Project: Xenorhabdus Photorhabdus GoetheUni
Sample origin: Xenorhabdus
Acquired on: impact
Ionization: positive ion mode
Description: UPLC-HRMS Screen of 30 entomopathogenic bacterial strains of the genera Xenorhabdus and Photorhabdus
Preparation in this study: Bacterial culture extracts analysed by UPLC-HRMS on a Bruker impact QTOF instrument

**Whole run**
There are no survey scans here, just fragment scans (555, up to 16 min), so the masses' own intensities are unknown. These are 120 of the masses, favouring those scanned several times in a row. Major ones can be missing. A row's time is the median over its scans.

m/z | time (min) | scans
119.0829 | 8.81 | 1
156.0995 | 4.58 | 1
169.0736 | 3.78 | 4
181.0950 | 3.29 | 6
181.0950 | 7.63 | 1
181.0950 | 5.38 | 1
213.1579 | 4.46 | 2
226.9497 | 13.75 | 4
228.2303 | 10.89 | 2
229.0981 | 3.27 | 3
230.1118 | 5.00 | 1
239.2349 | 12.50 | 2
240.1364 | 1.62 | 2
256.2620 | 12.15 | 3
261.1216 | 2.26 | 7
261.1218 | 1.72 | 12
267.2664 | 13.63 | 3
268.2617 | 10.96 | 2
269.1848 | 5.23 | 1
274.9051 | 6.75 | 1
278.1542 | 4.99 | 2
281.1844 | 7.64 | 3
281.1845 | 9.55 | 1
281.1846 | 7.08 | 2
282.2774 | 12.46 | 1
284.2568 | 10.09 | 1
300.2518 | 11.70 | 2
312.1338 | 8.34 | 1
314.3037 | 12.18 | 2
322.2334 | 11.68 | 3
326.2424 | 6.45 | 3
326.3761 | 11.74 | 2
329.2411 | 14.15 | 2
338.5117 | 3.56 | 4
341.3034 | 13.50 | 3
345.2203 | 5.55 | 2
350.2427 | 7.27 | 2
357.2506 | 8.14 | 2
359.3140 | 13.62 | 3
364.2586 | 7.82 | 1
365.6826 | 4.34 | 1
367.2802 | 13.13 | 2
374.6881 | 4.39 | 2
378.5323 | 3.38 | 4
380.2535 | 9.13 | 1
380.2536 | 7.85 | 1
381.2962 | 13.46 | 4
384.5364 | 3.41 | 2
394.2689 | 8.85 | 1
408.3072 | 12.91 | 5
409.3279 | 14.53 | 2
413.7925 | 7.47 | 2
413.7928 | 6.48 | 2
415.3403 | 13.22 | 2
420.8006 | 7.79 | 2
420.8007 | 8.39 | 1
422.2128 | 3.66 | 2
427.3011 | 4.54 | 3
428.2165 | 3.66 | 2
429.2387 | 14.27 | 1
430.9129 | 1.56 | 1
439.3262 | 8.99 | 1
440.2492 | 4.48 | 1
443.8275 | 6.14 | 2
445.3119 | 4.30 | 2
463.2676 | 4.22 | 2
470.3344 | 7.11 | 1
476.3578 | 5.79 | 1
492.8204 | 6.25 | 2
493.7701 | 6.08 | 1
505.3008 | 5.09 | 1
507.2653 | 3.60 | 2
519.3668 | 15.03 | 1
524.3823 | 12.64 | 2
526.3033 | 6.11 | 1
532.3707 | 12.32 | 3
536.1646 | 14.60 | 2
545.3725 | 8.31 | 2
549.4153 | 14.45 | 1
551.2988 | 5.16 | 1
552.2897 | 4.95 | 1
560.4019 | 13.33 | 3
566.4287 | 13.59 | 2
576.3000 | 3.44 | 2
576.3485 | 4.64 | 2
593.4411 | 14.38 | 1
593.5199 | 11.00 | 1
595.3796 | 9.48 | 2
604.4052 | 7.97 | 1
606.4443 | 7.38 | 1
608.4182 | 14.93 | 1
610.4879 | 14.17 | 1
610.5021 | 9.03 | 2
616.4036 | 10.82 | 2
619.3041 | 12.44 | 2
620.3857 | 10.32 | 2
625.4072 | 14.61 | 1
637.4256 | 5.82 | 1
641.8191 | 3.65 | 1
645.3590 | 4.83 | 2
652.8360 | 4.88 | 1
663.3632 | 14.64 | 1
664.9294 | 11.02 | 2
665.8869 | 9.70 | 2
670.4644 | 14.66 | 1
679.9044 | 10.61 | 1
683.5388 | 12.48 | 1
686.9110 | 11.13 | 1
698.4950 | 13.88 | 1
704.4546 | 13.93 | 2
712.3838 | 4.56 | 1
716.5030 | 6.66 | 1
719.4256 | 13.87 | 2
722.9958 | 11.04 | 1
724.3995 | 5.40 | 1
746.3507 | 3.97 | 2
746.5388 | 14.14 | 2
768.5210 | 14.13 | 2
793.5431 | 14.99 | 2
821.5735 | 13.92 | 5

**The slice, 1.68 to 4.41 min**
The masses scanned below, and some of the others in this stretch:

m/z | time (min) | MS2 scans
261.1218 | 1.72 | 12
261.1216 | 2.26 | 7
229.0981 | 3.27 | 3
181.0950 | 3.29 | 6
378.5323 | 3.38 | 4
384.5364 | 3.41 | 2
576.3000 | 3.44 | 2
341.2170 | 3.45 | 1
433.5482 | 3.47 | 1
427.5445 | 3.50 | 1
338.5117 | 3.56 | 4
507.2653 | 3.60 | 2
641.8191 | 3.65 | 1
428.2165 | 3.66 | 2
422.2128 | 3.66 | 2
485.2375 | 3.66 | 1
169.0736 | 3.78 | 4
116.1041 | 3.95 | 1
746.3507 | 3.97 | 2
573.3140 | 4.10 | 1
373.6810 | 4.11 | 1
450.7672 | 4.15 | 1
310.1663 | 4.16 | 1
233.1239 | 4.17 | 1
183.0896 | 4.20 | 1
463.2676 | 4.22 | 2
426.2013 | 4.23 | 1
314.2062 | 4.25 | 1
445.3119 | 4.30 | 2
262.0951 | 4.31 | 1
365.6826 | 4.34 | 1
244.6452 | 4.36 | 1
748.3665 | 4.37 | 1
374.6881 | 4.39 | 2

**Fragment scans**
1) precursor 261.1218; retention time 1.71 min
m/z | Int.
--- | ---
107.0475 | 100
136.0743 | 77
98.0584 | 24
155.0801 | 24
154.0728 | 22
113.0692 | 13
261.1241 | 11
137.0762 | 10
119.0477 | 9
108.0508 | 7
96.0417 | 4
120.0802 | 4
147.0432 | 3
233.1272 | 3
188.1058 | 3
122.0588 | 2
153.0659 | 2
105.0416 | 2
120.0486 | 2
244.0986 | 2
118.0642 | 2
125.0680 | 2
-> [M+H]+, C14H16N2O3, O=C1C(Cc2ccc(O)cc2)N=C(O)C2CCCN12, cyclo(tyrosyl-prolyl) [level 2].
Annotated peaks:
  233.1272: C13H17N2O2+ loss of CO
  188.1058: C12H14NO+ loss of C2H3NO2
  155.0801: C7H11N2O2+ (piece *C1N=C(O)C2CCCN2C1=O)
  153.0659: C7H9N2O2+ (piece *C1N=C(O)C2CCCN2C1=O)
  147.0432: C9H7O2+
  136.0743: C8H10NO+ tyrosine immonium
  125.0680: C6H9N2O+
  122.0588: C7H8NO+
  119.0477: C8H7O+
  118.0642: C8H8N+
  113.0692: C5H9N2O+
  107.0475: C7H7O+ hydroxybenzyl
  98.0584: C5H8NO+
  96.0417: C5H6NO+

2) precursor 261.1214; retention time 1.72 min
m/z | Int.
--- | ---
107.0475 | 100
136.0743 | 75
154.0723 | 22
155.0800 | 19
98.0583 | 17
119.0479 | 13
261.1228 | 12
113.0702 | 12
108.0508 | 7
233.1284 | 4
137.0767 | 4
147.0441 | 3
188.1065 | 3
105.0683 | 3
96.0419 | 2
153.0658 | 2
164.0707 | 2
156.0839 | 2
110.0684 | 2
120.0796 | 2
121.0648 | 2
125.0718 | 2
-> [M+H]+ of cyclo(tyrosyl-prolyl) (C14H16N2O3); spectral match. O=C1C(Cc2ccc(O)cc2)N=C(O)C2CCCN12.
Annotated peaks:
  261.1228: C14H17N2O3+ (precursor)
  233.1284: C13H17N2O2+ loss of CO
  188.1065: C12H14NO+ loss of C2H3NO2
  164.0707: C9H10NO2+ loss of C5H7NO
  155.0800: C7H11N2O2+ (piece *C1N=C(O)C2CCCN2C1=O)
  153.0658: C7H9N2O2+ (piece *C1N=C(O)C2CCCN2C1=O)
  147.0441: C9H7O2+
  136.0743: C8H10NO+ tyrosine immonium
  121.0648: C8H9O+
  119.0479: C8H7O+
  113.0702: C5H9N2O+
  107.0475: C7H7O+ hydroxybenzyl
  98.0583: C5H8NO+
  96.0419: C5H6NO+

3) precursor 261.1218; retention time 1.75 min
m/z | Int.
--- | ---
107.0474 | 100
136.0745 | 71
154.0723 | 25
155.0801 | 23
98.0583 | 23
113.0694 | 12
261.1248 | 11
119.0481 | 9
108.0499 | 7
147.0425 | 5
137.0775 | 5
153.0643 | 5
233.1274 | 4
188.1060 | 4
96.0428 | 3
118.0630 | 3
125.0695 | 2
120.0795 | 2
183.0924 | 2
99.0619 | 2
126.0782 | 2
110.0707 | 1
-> C14H16N2O3, seen as [M+H]+. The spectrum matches cyclo(tyrosyl-prolyl), O=C1C(Cc2ccc(O)cc2)N=C(O)C2CCCN12 (MSI level 2).
Annotated peaks:
  233.1274: C13H17N2O2+ loss of CO
  188.1060: C12H14NO+ loss of C2H3NO2
  155.0801: C7H11N2O2+ (piece *C1N=C(O)C2CCCN2C1=O)
  153.0643: C7H9N2O2+ (piece *C1N=C(O)C2CCCN2C1=O)
  147.0425: C9H7O2+
  136.0745: C8H10NO+ tyrosine immonium
  125.0695: C6H9N2O+
  119.0481: C8H7O+
  118.0630: C8H8N+
  113.0694: C5H9N2O+
  107.0474: C7H7O+ hydroxybenzyl
  98.0583: C5H8NO+
  96.0428: C5H6NO+

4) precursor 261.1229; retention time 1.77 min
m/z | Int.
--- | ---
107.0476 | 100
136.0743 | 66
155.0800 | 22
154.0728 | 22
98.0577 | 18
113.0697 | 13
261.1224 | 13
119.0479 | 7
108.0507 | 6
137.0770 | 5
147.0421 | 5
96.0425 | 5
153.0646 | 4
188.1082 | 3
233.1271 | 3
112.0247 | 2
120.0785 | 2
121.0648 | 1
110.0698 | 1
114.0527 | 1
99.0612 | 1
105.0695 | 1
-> [M+H]+ of cyclo(tyrosyl-prolyl) (C14H16N2O3); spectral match. c1cc(CC2N=C(O)C3CCCN3C2=O)ccc1O No standard was run, so an isomer is possible.
Annotated peaks:
  261.1224: C14H17N2O3+ (precursor)
  233.1271: C13H17N2O2+ loss of CO
  155.0800: C7H11N2O2+ (piece *C1N=C(O)C2CCCN2C1=O)
  153.0646: C7H9N2O2+ (piece *C1N=C(O)C2CCCN2C1=O)
  147.0421: C9H7O2+
  136.0743: C8H10NO+ tyrosine immonium
  119.0479: C8H7O+
  114.0527: C5H8NO2+
  113.0697: C5H9N2O+
  107.0476: C7H7O+ hydroxybenzyl
  98.0577: C5H8NO+

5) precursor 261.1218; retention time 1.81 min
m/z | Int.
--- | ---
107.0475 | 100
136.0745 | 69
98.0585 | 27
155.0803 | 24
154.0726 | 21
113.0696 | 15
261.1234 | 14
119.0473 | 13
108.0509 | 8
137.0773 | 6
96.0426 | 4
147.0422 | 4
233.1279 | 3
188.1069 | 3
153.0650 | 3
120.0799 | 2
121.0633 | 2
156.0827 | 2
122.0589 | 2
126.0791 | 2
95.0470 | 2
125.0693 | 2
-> C14H16N2O3, seen as [M+H]+. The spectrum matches cyclo(tyrosyl-prolyl), O=C1C(Cc2ccc(O)cc2)N=C(O)C2CCCN12 (MSI level 2). Isomers are not excluded.
Annotated peaks:
  261.1234: C14H17N2O3+ (precursor)
  233.1279: C13H17N2O2+ loss of CO
  188.1069: C12H14NO+ loss of C2H3NO2
  155.0803: C7H11N2O2+ (piece *C1N=C(O)C2CCCN2C1=O)
  153.0650: C7H9N2O2+ (piece *C1N=C(O)C2CCCN2C1=O)
  147.0422: C9H7O2+
  136.0745: C8H10NO+ tyrosine immonium
  125.0693: C6H9N2O+
  119.0473: C8H7O+
  113.0696: C5H9N2O+
  107.0475: C7H7O+ hydroxybenzyl
  98.0585: C5H8NO+
  95.0470: C6H7O+ (piece *c1ccc(O)cc1)

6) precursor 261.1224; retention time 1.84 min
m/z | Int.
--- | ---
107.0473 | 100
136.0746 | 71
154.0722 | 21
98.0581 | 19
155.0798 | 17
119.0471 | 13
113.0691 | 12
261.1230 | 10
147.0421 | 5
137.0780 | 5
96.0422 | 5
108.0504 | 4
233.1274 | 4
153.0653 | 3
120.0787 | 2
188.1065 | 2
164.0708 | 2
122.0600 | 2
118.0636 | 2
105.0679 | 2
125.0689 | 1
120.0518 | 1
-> C14H16N2O3, seen as [M+H]+. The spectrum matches cyclo(tyrosyl-prolyl), O=C1C(Cc2ccc(O)cc2)N=C(O)C2CCCN12 (MSI level 2). Belongs to Carboxylic acids and derivatives.
Annotated peaks:
  261.1230: C14H17N2O3+ (precursor)
  233.1274: C13H17N2O2+ loss of CO
  188.1065: C12H14NO+ loss of C2H3NO2
  164.0708: C9H10NO2+ loss of C5H7NO
  155.0798: C7H11N2O2+ (piece *C1N=C(O)C2CCCN2C1=O)
  153.0653: C7H9N2O2+ (piece *C1N=C(O)C2CCCN2C1=O)
  147.0421: C9H7O2+
  136.0746: C8H10NO+ tyrosine immonium
  125.0689: C6H9N2O+
  122.0600: C7H8NO+
  119.0471: C8H7O+
  118.0636: C8H8N+
  113.0691: C5H9N2O+
  107.0473: C7H7O+ hydroxybenzyl
  98.0581: C5H8NO+
  96.0422: C5H6NO+

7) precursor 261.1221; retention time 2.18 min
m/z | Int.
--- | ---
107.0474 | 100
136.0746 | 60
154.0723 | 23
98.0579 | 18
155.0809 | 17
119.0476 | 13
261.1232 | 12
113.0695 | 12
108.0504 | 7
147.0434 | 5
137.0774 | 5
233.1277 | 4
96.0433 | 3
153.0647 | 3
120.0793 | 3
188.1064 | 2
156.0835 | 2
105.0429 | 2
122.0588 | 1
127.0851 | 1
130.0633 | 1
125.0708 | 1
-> cyclo(tyrosyl-prolyl), C14H16N2O3, [M+H]+, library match (level 2). SMILES O=C1C(Cc2ccc(O)cc2)N=C(O)C2CCCN12 Regioisomers cannot be ruled out by MS2.
Annotated peaks:
  261.1232: C14H17N2O3+ (precursor)
  233.1277: C13H17N2O2+ loss of CO
  188.1064: C12H14NO+ loss of C2H3NO2
  155.0809: C7H11N2O2+ (piece *C1N=C(O)C2CCCN2C1=O)
  153.0647: C7H9N2O2+ (piece *C1N=C(O)C2CCCN2C1=O)
  147.0434: C9H7O2+
  136.0746: C8H10NO+ tyrosine immonium
  127.0851: C6H11N2O+
  125.0708: C6H9N2O+
  119.0476: C8H7O+
  113.0695: C5H9N2O+
  107.0474: C7H7O+ hydroxybenzyl
  105.0429: C6H5N2+
  98.0579: C5H8NO+

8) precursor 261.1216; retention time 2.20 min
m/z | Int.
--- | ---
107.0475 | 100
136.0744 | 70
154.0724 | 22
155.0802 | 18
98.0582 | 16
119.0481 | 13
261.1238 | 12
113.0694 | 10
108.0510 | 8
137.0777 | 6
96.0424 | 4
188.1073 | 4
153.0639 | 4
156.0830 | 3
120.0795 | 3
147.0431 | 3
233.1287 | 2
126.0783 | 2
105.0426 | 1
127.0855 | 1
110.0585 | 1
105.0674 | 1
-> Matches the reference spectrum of cyclo(tyrosyl-prolyl). Formula C14H16N2O3, ion [M+H]+, structure O=C1C(Cc2ccc(O)cc2)N=C(O)C2CCCN12. (Organic acids and derivatives / Carboxylic acids and derivatives).
Annotated peaks:
  261.1238: C14H17N2O3+ (precursor)
  233.1287: C13H17N2O2+ loss of CO
  188.1073: C12H14NO+ loss of C2H3NO2
  155.0802: C7H11N2O2+ (piece *C1N=C(O)C2CCCN2C1=O)
  153.0639: C7H9N2O2+ (piece *C1N=C(O)C2CCCN2C1=O)
  147.0431: C9H7O2+
  136.0744: C8H10NO+ tyrosine immonium
  127.0855: C6H11N2O+
  119.0481: C8H7O+
  113.0694: C5H9N2O+
  110.0585: C6H8NO+
  107.0475: C7H7O+ hydroxybenzyl
  105.0426: C6H5N2+
  98.0582: C5H8NO+

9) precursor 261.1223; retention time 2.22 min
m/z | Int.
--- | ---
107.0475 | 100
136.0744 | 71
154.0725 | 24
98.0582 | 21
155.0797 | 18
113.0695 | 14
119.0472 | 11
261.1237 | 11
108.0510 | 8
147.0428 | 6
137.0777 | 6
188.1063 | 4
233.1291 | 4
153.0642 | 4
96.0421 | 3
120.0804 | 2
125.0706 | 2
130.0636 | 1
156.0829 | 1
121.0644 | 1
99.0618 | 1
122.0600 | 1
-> [M+H]+, C14H16N2O3, O=C1C(Cc2ccc(O)cc2)N=C(O)C2CCCN12, cyclo(tyrosyl-prolyl) [level 2]. (Organic acids and derivatives > Carboxylic acids and derivatives).
Annotated peaks:
  261.1237: C14H17N2O3+ (precursor)
  188.1063: C12H14NO+ loss of C2H3NO2
  155.0797: C7H11N2O2+ (piece *C1N=C(O)C2CCCN2C1=O)
  153.0642: C7H9N2O2+ (piece *C1N=C(O)C2CCCN2C1=O)
  147.0428: C9H7O2+
  136.0744: C8H10NO+ tyrosine immonium
  125.0706: C6H9N2O+
  119.0472: C8H7O+
  113.0695: C5H9N2O+
  107.0475: C7H7O+ hydroxybenzyl
  98.0582: C5H8NO+

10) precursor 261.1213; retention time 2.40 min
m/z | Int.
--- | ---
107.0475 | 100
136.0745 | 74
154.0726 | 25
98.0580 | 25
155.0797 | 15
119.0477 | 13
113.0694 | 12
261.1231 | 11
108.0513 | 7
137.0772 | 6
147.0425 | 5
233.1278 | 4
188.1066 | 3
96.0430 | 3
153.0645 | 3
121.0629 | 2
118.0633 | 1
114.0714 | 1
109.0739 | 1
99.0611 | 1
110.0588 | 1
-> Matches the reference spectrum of cyclo(tyrosyl-prolyl). Formula C14H16N2O3, ion [M+H]+, structure O=C1C(Cc2ccc(O)cc2)N=C(O)C2CCCN12. Belongs to Organic acids and derivatives > Carboxylic acids and derivatives.
Annotated peaks:
  261.1231: C14H17N2O3+ (precursor)
  233.1278: C13H17N2O2+ loss of CO
  188.1066: C12H14NO+ loss of C2H3NO2
  155.0797: C7H11N2O2+ (piece *C1N=C(O)C2CCCN2C1=O)
  153.0645: C7H9N2O2+ (piece *C1N=C(O)C2CCCN2C1=O)
  147.0425: C9H7O2+
  136.0745: C8H10NO+ tyrosine immonium
  119.0477: C8H7O+
  118.0633: C8H8N+
  113.0694: C5H9N2O+
  110.0588: C6H8NO+
  107.0475: C7H7O+ hydroxybenzyl
  98.0580: C5H8NO+

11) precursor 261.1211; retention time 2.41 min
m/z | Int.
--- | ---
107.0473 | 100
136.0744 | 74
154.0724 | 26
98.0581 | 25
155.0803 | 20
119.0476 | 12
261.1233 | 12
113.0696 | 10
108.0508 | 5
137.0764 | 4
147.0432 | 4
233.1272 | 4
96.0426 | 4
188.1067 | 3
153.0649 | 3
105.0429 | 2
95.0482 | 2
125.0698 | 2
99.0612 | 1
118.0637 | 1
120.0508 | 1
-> [M+H]+, C14H16N2O3, O=C1C(Cc2ccc(O)cc2)N=C(O)C2CCCN12, cyclo(tyrosyl-prolyl) [level 2].
Annotated peaks:
  261.1233: C14H17N2O3+ (precursor)
  233.1272: C13H17N2O2+ loss of CO
  188.1067: C12H14NO+ loss of C2H3NO2
  155.0803: C7H11N2O2+ (piece *C1N=C(O)C2CCCN2C1=O)
  153.0649: C7H9N2O2+ (piece *C1N=C(O)C2CCCN2C1=O)
  147.0432: C9H7O2+
  136.0744: C8H10NO+ tyrosine immonium
  125.0698: C6H9N2O+
  119.0476: C8H7O+
  118.0637: C8H8N+
  113.0696: C5H9N2O+
  107.0473: C7H7O+ hydroxybenzyl
  105.0429: C6H5N2+
  98.0581: C5H8NO+
  95.0482: C6H7O+ (piece *c1ccc(O)cc1)

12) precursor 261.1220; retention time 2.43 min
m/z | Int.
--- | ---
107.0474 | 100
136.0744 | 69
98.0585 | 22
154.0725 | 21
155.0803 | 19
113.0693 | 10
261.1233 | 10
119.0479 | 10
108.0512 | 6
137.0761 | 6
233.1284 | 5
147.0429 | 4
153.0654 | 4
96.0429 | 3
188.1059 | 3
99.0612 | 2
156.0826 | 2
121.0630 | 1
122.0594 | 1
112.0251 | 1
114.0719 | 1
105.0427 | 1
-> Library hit: cyclo(tyrosyl-prolyl); C14H16N2O3; [M+H]+; O=C1C(Cc2ccc(O)cc2)N=C(O)C2CCCN12.
Annotated peaks:
  261.1233: C14H17N2O3+ (precursor)
  233.1284: C13H17N2O2+ loss of CO
  188.1059: C12H14NO+ loss of C2H3NO2
  155.0803: C7H11N2O2+ (piece *C1N=C(O)C2CCCN2C1=O)
  153.0654: C7H9N2O2+ (piece *C1N=C(O)C2CCCN2C1=O)
  147.0429: C9H7O2+
  136.0744: C8H10NO+ tyrosine immonium
  119.0479: C8H7O+
  113.0693: C5H9N2O+
  107.0474: C7H7O+ hydroxybenzyl
  105.0427: C6H5N2+
  98.0585: C5H8NO+

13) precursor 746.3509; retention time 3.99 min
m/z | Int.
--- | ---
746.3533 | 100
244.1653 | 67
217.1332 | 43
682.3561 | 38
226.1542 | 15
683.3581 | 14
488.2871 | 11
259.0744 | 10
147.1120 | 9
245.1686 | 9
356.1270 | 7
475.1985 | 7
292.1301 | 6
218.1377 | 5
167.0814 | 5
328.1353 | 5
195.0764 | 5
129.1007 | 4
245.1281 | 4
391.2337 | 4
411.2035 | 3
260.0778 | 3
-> Ion C35H52N7O9S+, likely [M+H]+ of C35H51N7O9S; structure open. Class: Polypeptides.
Annotated peaks:
  746.3533: C35H52N7O9S+ (precursor)
  147.1120: C6H15N2O2+
  129.1007: C6H13N2O+
Possible structures for C35H51N7O9S [M+H]+ (probability):
  20% CS(=O)CCC(NC(=O)C1CCC(=O)N1)C(=O)N1CCCC1C(=O)NC(Cc1ccccc1)C(=O)N1CCCC1C(=O)NC(CCCCN)C(=O)O (in silico)
  80% not listed

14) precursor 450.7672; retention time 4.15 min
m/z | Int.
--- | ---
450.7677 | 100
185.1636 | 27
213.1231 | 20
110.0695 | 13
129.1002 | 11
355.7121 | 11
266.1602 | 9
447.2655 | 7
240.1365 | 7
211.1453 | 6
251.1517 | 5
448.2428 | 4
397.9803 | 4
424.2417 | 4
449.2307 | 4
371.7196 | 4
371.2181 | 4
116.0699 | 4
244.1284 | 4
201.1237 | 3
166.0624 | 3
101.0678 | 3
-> Low-mass fragments fit 116.0699 C5H10NO2+. Formula: undetermined. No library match.

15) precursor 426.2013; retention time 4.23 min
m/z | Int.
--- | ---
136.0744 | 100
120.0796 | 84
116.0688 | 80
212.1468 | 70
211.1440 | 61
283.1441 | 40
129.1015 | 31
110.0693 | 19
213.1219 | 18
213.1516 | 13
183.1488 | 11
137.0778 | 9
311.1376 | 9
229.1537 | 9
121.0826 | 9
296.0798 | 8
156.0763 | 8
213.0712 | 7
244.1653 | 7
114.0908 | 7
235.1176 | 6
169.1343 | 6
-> Tentatively Phe-Tyr-Pro, NC(Cc1ccccc1)C(=O)NC(Cc1ccc(O)cc1)C(=O)N1CCCC1C(=O)O or a related isomer (C23H27N3O5, [M+H]+). Class: Carboxylic acids and derivatives.
Annotated peaks:
  311.1376: C18H19N2O3+
  229.1537: C11H21N2O3+
  213.1219: C10H17N2O3+
  183.1488: C10H19N2O+
  156.0763: C6H10N3O2+
  136.0744: C8H10NO+
  129.1015: C6H13N2O+
  120.0796: C8H10N+
  116.0688: C5H10NO2+
  114.0908: C6H12NO+
  110.0693: C5H8N3+

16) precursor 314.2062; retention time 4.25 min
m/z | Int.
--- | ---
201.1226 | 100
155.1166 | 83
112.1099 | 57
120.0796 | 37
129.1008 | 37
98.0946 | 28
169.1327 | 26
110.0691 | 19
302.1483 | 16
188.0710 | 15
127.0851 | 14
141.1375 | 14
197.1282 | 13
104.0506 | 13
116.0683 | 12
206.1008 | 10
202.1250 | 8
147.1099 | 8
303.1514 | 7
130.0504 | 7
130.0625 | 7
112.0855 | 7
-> Ion formula probably C15H28N3O4+.
Annotated peaks:
  201.1226: C9H17N2O3+
  197.1282: C10H17N2O2+
  169.1327: C9H17N2O+
  155.1166: C8H15N2O+
  147.1099: C6H15N2O2+
  141.1375: C8H17N2+
  130.0625: C9H8N+
  129.1008: C6H13N2O+
  127.0851: C6H11N2O+
  120.0796: C8H10N+
  116.0683: C5H10NO2+
  112.1099: C7H14N+
  112.0855: C5H10N3+
  110.0691: C5H8N3+
  98.0946: C6H12N+

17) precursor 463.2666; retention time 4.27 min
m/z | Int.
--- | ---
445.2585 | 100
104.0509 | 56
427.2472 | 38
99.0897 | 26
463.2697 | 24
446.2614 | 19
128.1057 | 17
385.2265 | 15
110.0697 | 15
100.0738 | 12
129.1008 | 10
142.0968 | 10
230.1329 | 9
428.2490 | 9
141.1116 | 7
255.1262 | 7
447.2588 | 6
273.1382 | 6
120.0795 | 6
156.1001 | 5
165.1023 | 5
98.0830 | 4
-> Losses from the precursor: 2 H2O to 427.2472. Low-mass fragments fit 99.0897 C5H11N2+. Formula: undetermined. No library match.

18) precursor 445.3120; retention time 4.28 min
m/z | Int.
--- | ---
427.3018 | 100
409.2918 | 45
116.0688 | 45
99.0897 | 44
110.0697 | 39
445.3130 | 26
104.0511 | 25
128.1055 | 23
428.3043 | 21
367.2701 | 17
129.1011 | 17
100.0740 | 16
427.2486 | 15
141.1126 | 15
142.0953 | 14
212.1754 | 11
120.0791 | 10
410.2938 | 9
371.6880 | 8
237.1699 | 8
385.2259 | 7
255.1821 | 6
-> Composition C20H41N6O5+; not identified further. Another ion of the same compound would help confirm this.
Annotated peaks:
  445.3130: C20H41N6O5+ (precursor)
  427.3018: C20H39N6O4+ loss of H2O
  409.2918: C20H37N6O3+ loss of 2 H2O
  367.2701: C19H35N4O3+ loss of CH6N2O2
  142.0953: C6H12N3O+
  141.1126: C6H13N4+
  129.1011: C6H13N2O+
  128.1055: C7H14NO+
  120.0791: C8H10N+
  116.0688: C5H10NO2+
  110.0697: C5H8N3+
  100.0740: C5H10NO+
  99.0897: C5H11N2+

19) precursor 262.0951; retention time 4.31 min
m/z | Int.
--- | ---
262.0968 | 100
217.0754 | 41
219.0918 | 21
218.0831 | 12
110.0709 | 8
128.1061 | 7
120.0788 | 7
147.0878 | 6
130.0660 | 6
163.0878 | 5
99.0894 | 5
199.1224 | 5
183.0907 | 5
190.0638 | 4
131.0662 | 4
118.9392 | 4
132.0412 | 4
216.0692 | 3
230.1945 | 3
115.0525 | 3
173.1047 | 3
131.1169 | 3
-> Ion C16H12N3O+, likely [M+H]+ of C16H11N3O; structure open. A better scan would help confirm this.
Annotated peaks:
  262.0968: C16H12N3O+ (precursor)
  219.0918: C15H11N2+ loss of HNCO
  217.0754: C15H9N2+ loss of CH3NO
  190.0638: C14H8N+ loss of C2H4N2O
  115.0525: C9H7+

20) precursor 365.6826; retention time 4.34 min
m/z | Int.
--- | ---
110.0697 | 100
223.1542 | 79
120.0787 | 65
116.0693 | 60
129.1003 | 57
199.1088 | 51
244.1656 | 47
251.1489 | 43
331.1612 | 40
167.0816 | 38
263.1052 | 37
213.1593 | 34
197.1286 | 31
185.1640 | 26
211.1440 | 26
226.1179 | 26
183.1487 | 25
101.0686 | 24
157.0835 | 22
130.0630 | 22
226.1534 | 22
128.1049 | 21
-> Low-mass fragments fit 116.0693 C5H10NO2+, 101.0686 C4H9N2O+. Formula: undetermined. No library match.

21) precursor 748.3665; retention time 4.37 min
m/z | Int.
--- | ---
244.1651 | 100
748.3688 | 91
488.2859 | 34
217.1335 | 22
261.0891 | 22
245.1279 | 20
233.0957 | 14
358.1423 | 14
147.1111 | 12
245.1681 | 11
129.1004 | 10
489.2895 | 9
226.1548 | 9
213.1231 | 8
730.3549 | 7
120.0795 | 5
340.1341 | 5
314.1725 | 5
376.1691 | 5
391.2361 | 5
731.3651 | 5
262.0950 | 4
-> [M+H]+ of C35H53N7O9S; probably CSCCC(NC(=O)C(N)CCC(=O)O)C(=O)N1CCCC1C(=O)NC(Cc1ccccc1)C(=O)N1CCCC1C(=O)NC(CCCCN)C(=O)O or a near isomer.
Annotated peaks:
  748.3688: C35H54N7O9S+ (precursor)
  730.3549: C35H52N7O8S+ loss of H2O
  147.1111: C6H15N2O2+
  129.1004: C6H13N2O+
  120.0795: C8H10N+

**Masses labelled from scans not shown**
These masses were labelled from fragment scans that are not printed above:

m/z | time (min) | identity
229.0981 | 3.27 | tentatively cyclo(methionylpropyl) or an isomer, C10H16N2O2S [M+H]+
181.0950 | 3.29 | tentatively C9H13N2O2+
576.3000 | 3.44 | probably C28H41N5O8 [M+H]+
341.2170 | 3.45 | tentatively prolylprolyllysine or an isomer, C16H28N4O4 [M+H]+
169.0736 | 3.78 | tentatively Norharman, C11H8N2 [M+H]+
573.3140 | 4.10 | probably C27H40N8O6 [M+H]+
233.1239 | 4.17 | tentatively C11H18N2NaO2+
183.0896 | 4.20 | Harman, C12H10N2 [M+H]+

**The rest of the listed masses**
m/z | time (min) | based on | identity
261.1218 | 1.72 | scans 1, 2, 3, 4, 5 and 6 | putatively cyclo(tyrosyl-prolyl), C14H16N2O3 [M+H]+
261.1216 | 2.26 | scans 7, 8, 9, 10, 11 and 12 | putatively cyclo(tyrosyl-prolyl), C14H16N2O3 [M+H]+
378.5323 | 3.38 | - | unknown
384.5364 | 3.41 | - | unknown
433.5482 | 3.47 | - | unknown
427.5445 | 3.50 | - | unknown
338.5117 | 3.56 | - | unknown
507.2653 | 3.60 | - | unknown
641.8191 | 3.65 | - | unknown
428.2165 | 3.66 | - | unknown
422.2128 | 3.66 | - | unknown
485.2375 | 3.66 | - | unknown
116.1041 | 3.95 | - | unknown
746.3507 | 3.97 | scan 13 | probably C35H51N7O9S [M+H]+
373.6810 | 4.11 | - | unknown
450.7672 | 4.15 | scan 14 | unknown
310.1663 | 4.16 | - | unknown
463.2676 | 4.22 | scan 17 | unknown
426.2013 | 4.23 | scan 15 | tentatively Phe-Tyr-Pro or an isomer, C23H27N3O5 [M+H]+
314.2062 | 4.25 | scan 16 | tentatively C15H28N3O4+
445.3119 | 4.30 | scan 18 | probably C20H41N6O5+
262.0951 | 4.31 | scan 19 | probably C16H11N3O [M+H]+
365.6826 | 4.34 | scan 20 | unknown
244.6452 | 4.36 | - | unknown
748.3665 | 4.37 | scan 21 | likely CSCCC(NC(=O)C(N)CCC(=O)O)C(=O)N1CCCC1C(=O)NC(Cc1ccccc1)C(=O)N1CCCC1C(=O)NC(CCCCN)C(=O)O or an isomer, C35H53N7O9S [M+H]+
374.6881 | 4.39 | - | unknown